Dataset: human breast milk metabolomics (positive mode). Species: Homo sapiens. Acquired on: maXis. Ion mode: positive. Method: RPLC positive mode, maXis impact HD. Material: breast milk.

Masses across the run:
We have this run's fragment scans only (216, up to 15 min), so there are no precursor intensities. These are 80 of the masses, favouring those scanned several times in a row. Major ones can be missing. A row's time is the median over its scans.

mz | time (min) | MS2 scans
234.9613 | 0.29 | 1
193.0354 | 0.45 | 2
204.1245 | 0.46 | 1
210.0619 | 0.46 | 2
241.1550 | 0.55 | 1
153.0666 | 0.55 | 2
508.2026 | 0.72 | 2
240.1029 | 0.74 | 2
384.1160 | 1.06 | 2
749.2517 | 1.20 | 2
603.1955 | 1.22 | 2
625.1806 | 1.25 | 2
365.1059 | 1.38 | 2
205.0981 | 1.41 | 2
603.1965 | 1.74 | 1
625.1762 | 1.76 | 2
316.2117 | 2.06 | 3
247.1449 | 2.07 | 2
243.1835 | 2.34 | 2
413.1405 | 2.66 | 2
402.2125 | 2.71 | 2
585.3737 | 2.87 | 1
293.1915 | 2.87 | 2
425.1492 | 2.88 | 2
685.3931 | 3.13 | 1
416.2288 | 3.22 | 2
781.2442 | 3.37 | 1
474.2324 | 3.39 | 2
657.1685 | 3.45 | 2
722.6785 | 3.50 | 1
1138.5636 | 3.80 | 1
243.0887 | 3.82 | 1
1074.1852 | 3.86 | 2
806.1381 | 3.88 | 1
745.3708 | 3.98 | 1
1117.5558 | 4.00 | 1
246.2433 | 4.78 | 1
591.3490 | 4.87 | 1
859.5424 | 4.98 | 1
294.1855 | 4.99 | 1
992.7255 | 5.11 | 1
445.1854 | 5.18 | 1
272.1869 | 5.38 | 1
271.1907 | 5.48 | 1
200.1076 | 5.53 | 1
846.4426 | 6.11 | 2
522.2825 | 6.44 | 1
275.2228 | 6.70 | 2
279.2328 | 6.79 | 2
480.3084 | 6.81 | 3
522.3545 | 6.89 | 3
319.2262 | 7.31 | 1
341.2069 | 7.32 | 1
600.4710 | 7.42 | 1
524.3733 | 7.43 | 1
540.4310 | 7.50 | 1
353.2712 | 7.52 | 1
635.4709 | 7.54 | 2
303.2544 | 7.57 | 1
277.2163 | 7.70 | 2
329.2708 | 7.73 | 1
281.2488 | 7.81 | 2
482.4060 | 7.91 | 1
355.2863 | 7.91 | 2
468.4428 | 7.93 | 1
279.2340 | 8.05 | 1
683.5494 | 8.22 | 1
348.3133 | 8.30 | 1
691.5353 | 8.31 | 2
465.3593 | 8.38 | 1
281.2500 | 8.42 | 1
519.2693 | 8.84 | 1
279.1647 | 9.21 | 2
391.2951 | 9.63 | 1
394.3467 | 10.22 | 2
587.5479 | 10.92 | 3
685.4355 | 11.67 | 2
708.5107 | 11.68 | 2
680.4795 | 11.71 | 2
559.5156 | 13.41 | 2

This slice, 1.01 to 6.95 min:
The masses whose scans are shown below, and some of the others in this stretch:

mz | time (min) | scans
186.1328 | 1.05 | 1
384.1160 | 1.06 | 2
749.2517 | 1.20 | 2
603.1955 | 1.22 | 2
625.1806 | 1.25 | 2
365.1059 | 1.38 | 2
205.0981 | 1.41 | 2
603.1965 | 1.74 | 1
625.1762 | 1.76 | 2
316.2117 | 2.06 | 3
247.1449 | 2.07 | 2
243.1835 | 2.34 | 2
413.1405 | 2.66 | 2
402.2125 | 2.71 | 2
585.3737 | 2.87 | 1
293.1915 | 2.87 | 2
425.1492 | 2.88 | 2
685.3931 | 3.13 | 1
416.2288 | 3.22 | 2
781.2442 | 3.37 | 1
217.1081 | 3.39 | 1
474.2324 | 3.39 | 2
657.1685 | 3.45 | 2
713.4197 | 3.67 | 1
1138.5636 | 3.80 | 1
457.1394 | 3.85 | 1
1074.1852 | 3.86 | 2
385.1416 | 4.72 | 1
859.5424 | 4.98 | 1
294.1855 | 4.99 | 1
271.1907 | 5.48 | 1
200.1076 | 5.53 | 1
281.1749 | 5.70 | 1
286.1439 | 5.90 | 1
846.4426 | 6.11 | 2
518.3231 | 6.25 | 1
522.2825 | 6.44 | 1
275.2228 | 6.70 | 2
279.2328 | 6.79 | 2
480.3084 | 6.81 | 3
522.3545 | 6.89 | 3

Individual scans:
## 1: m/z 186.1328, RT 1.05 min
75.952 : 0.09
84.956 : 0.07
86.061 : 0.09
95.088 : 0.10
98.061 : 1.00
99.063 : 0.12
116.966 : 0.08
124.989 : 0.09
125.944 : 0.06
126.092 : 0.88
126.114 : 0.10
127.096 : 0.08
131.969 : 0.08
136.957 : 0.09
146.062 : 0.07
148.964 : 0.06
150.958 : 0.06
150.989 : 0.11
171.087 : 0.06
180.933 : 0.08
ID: Best ion formula, uncertain: C9H17N2O2+. What was isolated is the M+1 isotope of that ion. (p = 0.79)

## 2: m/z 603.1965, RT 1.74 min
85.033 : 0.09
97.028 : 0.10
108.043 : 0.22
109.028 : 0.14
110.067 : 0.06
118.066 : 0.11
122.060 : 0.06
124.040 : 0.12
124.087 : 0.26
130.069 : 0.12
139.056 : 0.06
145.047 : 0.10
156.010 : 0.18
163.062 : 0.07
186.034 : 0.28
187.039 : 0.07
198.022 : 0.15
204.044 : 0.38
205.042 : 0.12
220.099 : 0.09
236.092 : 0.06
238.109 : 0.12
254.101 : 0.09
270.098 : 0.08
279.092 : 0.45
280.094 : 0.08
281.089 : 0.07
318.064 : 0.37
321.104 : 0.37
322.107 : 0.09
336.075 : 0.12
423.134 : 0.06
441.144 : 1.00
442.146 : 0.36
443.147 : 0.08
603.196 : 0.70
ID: Tentatively Cc1cc(C)nc(NS(=O)(=O)c2ccc(NC3OC(CO)C(OC4OC(CO)C(O)C(O)C4O)C(O)C3O)cc2)n1 or a related isomer (C24H34N4O12S, [M+H]+). (p = 0.61).
Fragment ions: 97.028 C5H5O2+ | 109.028 C6H5O2+ | 118.066 C8H8N+ | 122.060 C7H8NO+ | 124.040 C6H6NO2+ | 124.087 C6H10N3+ | 130.069 C6H12NS+ | 139.056 C11H7+ | 198.022 C8H8NO3S+ | 236.092 C12H14NO4+ | 270.098 C12H16NO6+ | 279.092 C12H15N4O2S+ | 423.134 C18H23N4O6S+ | 603.196 C24H35N4O12S+ precursor

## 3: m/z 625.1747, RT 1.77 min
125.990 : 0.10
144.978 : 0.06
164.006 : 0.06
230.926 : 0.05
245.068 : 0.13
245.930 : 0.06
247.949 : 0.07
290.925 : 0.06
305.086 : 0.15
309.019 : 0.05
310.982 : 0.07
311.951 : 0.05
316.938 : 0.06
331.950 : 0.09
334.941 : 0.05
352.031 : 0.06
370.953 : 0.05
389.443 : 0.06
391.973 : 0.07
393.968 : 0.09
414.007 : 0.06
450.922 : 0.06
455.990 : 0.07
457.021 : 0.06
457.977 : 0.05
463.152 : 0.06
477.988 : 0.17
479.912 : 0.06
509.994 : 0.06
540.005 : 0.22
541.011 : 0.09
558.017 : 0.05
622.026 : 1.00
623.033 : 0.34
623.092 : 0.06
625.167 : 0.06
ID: Comes out with scan 2, and together they fit one molecule, C24H34N4O12S, as [M+H]+ there and [M+Na]+ here. That would make the ion C24H34N4NaO12S+.

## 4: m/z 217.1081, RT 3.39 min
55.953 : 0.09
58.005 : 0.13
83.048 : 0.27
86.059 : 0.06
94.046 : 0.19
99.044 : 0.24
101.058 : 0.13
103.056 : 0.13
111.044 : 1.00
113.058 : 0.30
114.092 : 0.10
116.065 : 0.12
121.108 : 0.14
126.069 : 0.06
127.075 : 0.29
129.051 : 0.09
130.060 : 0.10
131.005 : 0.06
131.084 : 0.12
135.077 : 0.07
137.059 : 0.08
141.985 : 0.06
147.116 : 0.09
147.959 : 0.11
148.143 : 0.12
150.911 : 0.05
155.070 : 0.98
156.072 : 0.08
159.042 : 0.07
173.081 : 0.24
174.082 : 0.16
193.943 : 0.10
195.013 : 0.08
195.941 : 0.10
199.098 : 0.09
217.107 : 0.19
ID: Composition C10H17O5+; not identified further. This ion alone may not settle the call. (p = 0.95).
Fragment ions: 99.044 C5H7O2+ | 103.056 C8H7+ | 111.044 C6H7O2+ | 127.075 C7H11O2+ | 137.059 C8H9O2+ | 155.070 C8H11O3+ | 173.081 C8H13O4+ | 199.098 C10H15O4+ | 217.107 C10H17O5+ precursor

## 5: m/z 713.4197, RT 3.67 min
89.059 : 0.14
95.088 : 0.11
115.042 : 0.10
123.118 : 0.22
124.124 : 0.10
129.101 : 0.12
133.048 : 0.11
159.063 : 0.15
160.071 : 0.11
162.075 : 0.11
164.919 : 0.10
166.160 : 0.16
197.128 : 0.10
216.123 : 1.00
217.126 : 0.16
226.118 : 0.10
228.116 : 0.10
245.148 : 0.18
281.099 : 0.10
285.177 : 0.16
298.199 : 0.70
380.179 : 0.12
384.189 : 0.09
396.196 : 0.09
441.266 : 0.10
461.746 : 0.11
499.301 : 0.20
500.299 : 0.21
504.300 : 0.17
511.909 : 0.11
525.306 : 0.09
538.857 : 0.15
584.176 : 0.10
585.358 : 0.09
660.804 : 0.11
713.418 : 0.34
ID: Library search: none. Formula: undetermined. Small ions: 166.160 C11H20N+, 123.118 C9H15+, 89.059 C4H9O2+.

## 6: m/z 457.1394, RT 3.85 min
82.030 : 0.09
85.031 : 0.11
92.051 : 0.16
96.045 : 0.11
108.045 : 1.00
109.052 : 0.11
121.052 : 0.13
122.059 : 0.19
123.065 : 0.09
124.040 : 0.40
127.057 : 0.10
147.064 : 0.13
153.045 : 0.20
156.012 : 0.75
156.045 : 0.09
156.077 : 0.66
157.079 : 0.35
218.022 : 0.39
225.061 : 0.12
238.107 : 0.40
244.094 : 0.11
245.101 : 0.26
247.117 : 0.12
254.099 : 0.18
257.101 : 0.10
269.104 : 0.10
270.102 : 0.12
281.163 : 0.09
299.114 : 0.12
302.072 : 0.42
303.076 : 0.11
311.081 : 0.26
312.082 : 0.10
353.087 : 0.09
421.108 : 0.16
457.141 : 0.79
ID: Likely formula C18H24N4O8S ([M+H]+, ion C18H25N4O8S+). (p = 0.95).
Candidates for C18H24N4O8S [M+H]+, with the chance of each: COc1cc(NS(=O)(=O)c2ccc(NC3OC(C)C(O)C(O)C3O)cc2)nc(OC)n1 (in silico): 0.22 | something else: 0.78
Fragment ions: 82.030 C4H4NO+ | 92.051 C6H6N+ | 96.045 C5H6NO+ | 108.045 C6H6NO+ | 109.052 C4H5N4+ | 121.052 C5H5N4+ | 122.059 C7H8NO+ | 124.040 C6H6NO2+ | 127.057 C7H11S+ | 147.064 C6H11O4+ | 156.012 C6H6NO2S+ | 156.077 C6H10N3O2+ | 157.079 C7H13N2S+ | 238.107 C12H16NO4+ | 244.094 C9H14N3O5+ | 270.102 C9H20NO6S+ | 281.163 C13H21N4O3+ | 302.072 C12H16NO6S+ | 353.087 C17H13N4O5+ | 457.141 C18H25N4O8S+ precursor

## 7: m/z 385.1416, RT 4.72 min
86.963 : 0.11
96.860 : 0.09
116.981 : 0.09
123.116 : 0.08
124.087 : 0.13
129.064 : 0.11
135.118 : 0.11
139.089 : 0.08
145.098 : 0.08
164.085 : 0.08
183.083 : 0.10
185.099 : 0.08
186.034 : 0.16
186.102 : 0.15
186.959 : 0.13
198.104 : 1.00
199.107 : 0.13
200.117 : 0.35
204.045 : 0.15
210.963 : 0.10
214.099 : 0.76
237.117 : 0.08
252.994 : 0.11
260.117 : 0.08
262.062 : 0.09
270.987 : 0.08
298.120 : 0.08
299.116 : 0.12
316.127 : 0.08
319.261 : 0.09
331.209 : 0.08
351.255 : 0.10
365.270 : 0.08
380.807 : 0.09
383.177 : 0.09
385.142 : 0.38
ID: Best ion formula, uncertain: C18H21N6O2S+. This scan alone may not settle the call. (p = 0.54).
Fragment ions: 123.116 C9H15+ | 124.087 C6H10N3+ | 135.118 C10H15+ | 145.098 C6H13N2O2+ | 164.085 C5H14N3OS+ | 186.102 C11H12N3+ | 200.117 C12H14N3+ | 237.117 C11H17N4S+ | 262.062 C15H8N3O2+ | 385.142 C18H21N6O2S+ precursor

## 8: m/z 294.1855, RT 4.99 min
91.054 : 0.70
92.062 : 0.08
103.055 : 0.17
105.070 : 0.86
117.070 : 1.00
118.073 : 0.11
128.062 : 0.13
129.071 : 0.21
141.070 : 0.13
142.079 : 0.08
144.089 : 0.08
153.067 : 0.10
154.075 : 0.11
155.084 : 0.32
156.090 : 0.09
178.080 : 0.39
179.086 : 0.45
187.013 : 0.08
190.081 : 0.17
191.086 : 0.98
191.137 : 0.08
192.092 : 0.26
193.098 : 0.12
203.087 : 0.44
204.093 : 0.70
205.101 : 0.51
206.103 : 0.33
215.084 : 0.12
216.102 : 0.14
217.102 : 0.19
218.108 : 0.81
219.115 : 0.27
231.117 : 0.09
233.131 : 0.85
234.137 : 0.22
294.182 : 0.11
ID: Composition C20H24NO+; not identified further. (p = 1.00).
Fragment ions: 91.054 C7H7+ | 103.055 C8H7+ | 105.070 C8H9+ | 117.070 C9H9+ | 129.071 C10H9+ | 141.070 C11H9+ | 155.084 C12H11+ | 179.086 C14H11+ | 191.086 C15H11+ | 205.101 C16H13+ | 217.102 C17H13+ | 231.117 C18H15+ | 233.131 C18H17+ | 294.182 C20H24NO+ precursor

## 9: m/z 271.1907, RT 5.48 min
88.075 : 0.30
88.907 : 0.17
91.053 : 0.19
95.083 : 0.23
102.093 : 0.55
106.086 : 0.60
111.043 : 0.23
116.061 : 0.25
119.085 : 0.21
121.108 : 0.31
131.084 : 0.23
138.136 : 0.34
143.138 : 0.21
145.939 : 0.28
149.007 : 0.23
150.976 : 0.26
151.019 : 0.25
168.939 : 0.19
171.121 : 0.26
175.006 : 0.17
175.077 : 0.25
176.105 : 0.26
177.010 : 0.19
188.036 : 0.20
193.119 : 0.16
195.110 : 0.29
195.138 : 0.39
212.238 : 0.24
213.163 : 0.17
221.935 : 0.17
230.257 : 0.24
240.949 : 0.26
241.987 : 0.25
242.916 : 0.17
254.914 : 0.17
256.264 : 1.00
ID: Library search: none. Formula: undetermined. Small ions: 106.086 C4H12NO2+.

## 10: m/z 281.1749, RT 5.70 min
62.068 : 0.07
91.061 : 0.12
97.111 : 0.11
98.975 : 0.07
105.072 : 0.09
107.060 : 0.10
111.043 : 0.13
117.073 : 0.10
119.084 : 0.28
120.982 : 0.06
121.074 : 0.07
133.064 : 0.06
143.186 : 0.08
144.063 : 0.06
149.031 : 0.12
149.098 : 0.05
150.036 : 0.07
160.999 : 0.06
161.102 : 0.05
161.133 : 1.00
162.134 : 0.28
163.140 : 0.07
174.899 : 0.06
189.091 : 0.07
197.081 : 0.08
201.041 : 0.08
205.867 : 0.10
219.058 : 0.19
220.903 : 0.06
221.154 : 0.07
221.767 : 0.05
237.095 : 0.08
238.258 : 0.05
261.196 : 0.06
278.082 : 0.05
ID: Likely formula C16H24O4 ([M+H]+, ion C16H25O4+). Some main peaks are unassigned, so the spectrum may be mixed.

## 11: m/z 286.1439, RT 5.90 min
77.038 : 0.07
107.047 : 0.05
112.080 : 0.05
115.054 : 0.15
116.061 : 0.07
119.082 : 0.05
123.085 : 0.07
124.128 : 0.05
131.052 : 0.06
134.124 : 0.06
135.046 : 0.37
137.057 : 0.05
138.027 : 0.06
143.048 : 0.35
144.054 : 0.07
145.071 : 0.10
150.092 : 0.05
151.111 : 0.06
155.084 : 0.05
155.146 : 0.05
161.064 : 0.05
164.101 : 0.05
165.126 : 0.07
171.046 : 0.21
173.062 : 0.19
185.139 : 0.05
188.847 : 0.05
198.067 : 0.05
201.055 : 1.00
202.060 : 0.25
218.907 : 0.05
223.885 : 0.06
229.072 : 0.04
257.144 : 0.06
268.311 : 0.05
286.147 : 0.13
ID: Composition C17H20NO3+; not identified further. (p = 1.00). Class: Benzodioxoles.
Fragment ions: 77.038 C6H5+ | 115.054 C9H7+ | 135.046 C8H7O2+ | 143.048 C10H7O+ | 150.092 C9H12NO+ | 151.111 C10H15O+ | 171.046 C11H7O2+ | 173.062 C11H9O2+ | 201.055 C12H9O3+ | 286.147 C17H20NO3+ precursor

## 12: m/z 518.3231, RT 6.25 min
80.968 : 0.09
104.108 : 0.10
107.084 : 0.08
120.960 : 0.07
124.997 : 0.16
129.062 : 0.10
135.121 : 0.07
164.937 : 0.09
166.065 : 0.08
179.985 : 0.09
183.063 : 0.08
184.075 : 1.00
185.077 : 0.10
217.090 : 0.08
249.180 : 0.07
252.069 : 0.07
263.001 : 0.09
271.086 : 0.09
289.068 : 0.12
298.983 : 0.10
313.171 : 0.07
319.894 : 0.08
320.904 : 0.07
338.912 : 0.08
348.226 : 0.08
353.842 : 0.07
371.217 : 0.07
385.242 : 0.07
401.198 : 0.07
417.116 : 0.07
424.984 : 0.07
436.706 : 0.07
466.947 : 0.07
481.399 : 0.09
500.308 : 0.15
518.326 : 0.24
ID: Lipid: LPC 18:3 (C26H48NO7P, [M+H]+). The chain is known only by its carbons and double bonds.
Fragment ions: 104.108 C5H14NO+ | 107.084 C8H11+ | 518.326 C26H49NO7P+ precursor

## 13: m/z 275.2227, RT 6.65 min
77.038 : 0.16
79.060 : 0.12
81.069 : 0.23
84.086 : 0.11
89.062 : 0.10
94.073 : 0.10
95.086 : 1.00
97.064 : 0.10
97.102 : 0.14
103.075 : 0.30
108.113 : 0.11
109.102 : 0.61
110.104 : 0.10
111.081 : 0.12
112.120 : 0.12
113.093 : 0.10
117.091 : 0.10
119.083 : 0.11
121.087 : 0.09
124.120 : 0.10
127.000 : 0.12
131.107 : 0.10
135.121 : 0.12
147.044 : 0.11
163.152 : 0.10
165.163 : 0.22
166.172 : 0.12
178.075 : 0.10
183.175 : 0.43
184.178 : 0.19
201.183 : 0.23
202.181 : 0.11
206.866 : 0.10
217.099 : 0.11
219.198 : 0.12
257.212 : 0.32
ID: Lipid MG 12:0 (C15H30O4, [M+H]+); chains and positions are not fixed. (p = 1.00).
Fragment ions: 77.038 C6H5+ | 81.069 C6H9+ | 95.086 C7H11+ | 97.064 C6H9O+ | 97.102 C7H13+ | 103.075 C5H11O2+ | 109.102 C8H13+ | 111.081 C7H11O+ | 117.091 C6H13O2+ | 121.087 C5H13O3+ | 131.107 C7H15O2+ | 165.163 C12H21+ | 183.175 C12H23O+ | 257.212 C15H29O3+

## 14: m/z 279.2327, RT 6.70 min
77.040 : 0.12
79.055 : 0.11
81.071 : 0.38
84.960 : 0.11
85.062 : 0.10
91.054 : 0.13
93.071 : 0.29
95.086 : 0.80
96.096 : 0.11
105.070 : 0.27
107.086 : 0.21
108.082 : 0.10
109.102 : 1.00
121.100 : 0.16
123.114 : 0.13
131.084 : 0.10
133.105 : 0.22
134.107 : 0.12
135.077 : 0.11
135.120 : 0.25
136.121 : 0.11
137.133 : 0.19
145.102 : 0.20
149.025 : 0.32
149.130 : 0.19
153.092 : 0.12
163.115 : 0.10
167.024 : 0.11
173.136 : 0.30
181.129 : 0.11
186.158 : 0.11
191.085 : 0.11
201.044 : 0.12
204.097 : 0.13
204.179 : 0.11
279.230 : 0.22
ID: Composition C18H31O2+; not identified further. (p = 0.99). Class: Fatty Acyls.
Fragment ions: 77.040 C6H5+ | 79.055 C6H7+ | 81.071 C6H9+ | 91.054 C7H7+ | 93.071 C7H9+ | 95.086 C7H11+ | 105.070 C8H9+ | 107.086 C8H11+ | 109.102 C8H13+ | 121.100 C9H13+ | 131.084 C10H11+ | 137.133 C10H17+ | 145.102 C11H13+ | 153.092 C9H13O2+ | 279.230 C18H31O2+ precursor

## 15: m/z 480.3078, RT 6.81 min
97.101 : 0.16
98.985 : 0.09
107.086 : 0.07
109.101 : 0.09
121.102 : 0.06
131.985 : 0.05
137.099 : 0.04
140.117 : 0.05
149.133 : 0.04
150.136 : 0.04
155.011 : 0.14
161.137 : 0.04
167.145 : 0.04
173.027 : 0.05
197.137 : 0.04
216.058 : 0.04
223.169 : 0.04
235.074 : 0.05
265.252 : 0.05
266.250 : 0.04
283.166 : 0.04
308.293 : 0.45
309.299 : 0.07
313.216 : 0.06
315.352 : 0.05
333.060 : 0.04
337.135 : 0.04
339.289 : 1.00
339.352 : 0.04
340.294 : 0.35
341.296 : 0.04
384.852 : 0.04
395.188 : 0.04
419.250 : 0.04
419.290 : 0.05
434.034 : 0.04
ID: Fragments are those of a lysophosphatidylethanolamine. Mass fits LPE 18:1, C23H46NO7P, as [M+H]+. The chain is known only by its carbons and double bonds.
Fragment ions: 97.101 C7H13+ | 98.985 H4O4P+ | 107.086 C8H11+ | 109.101 C8H13+ | 121.102 C9H13+ | 131.985 C3H3NO3P+ | 149.133 C11H17+ | 155.011 C3H8O5P+ | 167.145 C11H19O+ | 223.169 C14H23O2+ | 265.252 C18H33O+ | 266.250 C17H32NO+ | 283.166 C12H28O5P+ | 308.293 C20H38NO+ | 339.289 C21H39O3+ | 419.290 C22H44O5P+

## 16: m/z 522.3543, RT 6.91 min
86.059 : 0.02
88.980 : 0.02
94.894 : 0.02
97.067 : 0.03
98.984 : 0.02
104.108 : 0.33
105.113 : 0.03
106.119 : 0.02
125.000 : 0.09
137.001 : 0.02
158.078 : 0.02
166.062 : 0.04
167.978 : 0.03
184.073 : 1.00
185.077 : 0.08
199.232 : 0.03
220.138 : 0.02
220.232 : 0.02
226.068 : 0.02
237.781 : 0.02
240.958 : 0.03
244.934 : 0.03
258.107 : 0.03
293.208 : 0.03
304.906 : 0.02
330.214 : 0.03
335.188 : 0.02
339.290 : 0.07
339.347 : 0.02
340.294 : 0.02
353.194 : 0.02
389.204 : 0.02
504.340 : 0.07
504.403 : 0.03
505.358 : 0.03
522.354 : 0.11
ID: [M+H]+ of LPC 18:1, C26H52NO7P (rule-based lipid annotation).
Fragment ions: 104.108 C5H14NO+ | 125.000 C2H6O4P+ | 184.073 C5H15NO4P+ | 339.290 C21H39O3+ | 522.354 C26H53NO7P+ precursor

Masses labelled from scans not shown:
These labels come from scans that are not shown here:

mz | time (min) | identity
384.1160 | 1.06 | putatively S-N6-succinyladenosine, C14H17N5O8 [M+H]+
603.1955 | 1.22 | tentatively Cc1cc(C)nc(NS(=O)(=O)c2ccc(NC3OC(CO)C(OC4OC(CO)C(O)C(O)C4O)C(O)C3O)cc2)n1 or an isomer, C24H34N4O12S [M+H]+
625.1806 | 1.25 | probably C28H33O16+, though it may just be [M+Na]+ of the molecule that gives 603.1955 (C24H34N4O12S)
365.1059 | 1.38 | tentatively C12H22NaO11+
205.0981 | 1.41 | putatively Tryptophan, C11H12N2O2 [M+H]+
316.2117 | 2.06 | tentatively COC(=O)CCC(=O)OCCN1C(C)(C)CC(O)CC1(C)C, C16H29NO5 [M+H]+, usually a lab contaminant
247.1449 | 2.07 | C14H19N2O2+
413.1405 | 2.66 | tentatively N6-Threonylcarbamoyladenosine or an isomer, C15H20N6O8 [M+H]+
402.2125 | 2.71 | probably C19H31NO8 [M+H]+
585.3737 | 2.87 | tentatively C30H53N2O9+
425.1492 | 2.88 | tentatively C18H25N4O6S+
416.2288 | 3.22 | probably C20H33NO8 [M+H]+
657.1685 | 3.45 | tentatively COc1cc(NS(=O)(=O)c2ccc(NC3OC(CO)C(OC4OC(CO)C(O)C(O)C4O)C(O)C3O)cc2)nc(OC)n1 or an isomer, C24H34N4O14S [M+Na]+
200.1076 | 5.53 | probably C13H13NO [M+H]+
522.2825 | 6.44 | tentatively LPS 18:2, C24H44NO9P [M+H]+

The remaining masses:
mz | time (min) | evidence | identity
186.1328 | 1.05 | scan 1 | perhaps an isotope peak of C9H17N2O2+
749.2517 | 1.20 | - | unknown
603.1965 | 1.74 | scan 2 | tentatively Cc1cc(C)nc(NS(=O)(=O)c2ccc(NC3OC(CO)C(OC4OC(CO)C(O)C(O)C4O)C(O)C3O)cc2)n1 or an isomer, C24H34N4O12S [M+H]+
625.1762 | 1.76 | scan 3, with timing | probably [M+Na]+ of the molecule that gives 603.1965 (C24H34N4O12S)
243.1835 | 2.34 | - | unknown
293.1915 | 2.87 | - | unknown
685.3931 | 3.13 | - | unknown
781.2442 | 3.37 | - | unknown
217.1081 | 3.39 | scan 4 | probably C10H17O5+
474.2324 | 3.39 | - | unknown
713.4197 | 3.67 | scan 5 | unknown
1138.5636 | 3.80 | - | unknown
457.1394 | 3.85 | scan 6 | probably C18H24N4O8S [M+H]+
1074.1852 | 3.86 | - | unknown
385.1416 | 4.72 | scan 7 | tentatively C18H21N6O2S+
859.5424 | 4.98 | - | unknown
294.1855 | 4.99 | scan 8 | C20H24NO+
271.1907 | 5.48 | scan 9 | unknown
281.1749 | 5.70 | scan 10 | probably C16H24O4 [M+H]+ (the spectrum may be mixed)
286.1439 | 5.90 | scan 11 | C17H20NO3+
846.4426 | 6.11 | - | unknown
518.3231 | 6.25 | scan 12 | LPC 18:3, C26H48NO7P [M+H]+
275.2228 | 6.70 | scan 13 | MG 12:0, C15H30O4 [M+H]+
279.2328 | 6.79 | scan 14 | C18H31O2+
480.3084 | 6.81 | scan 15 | LPE 18:1, C23H46NO7P [M+H]+
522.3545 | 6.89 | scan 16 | LPC 18:1, C26H52NO7P [M+H]+

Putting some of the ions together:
- At 1.74 min, 2 masses probably come from one molecule, tentatively Cc1cc(C)nc(NS(=O)(=O)c2ccc(NC3OC(CO)C(OC4OC(CO)C(O)C(O)C4O)C(O)C3O)cc2)n1 or an isomer (C24H34N4O12S): 603.1965 [M+H]+ and 625.1762 [M+Na]+.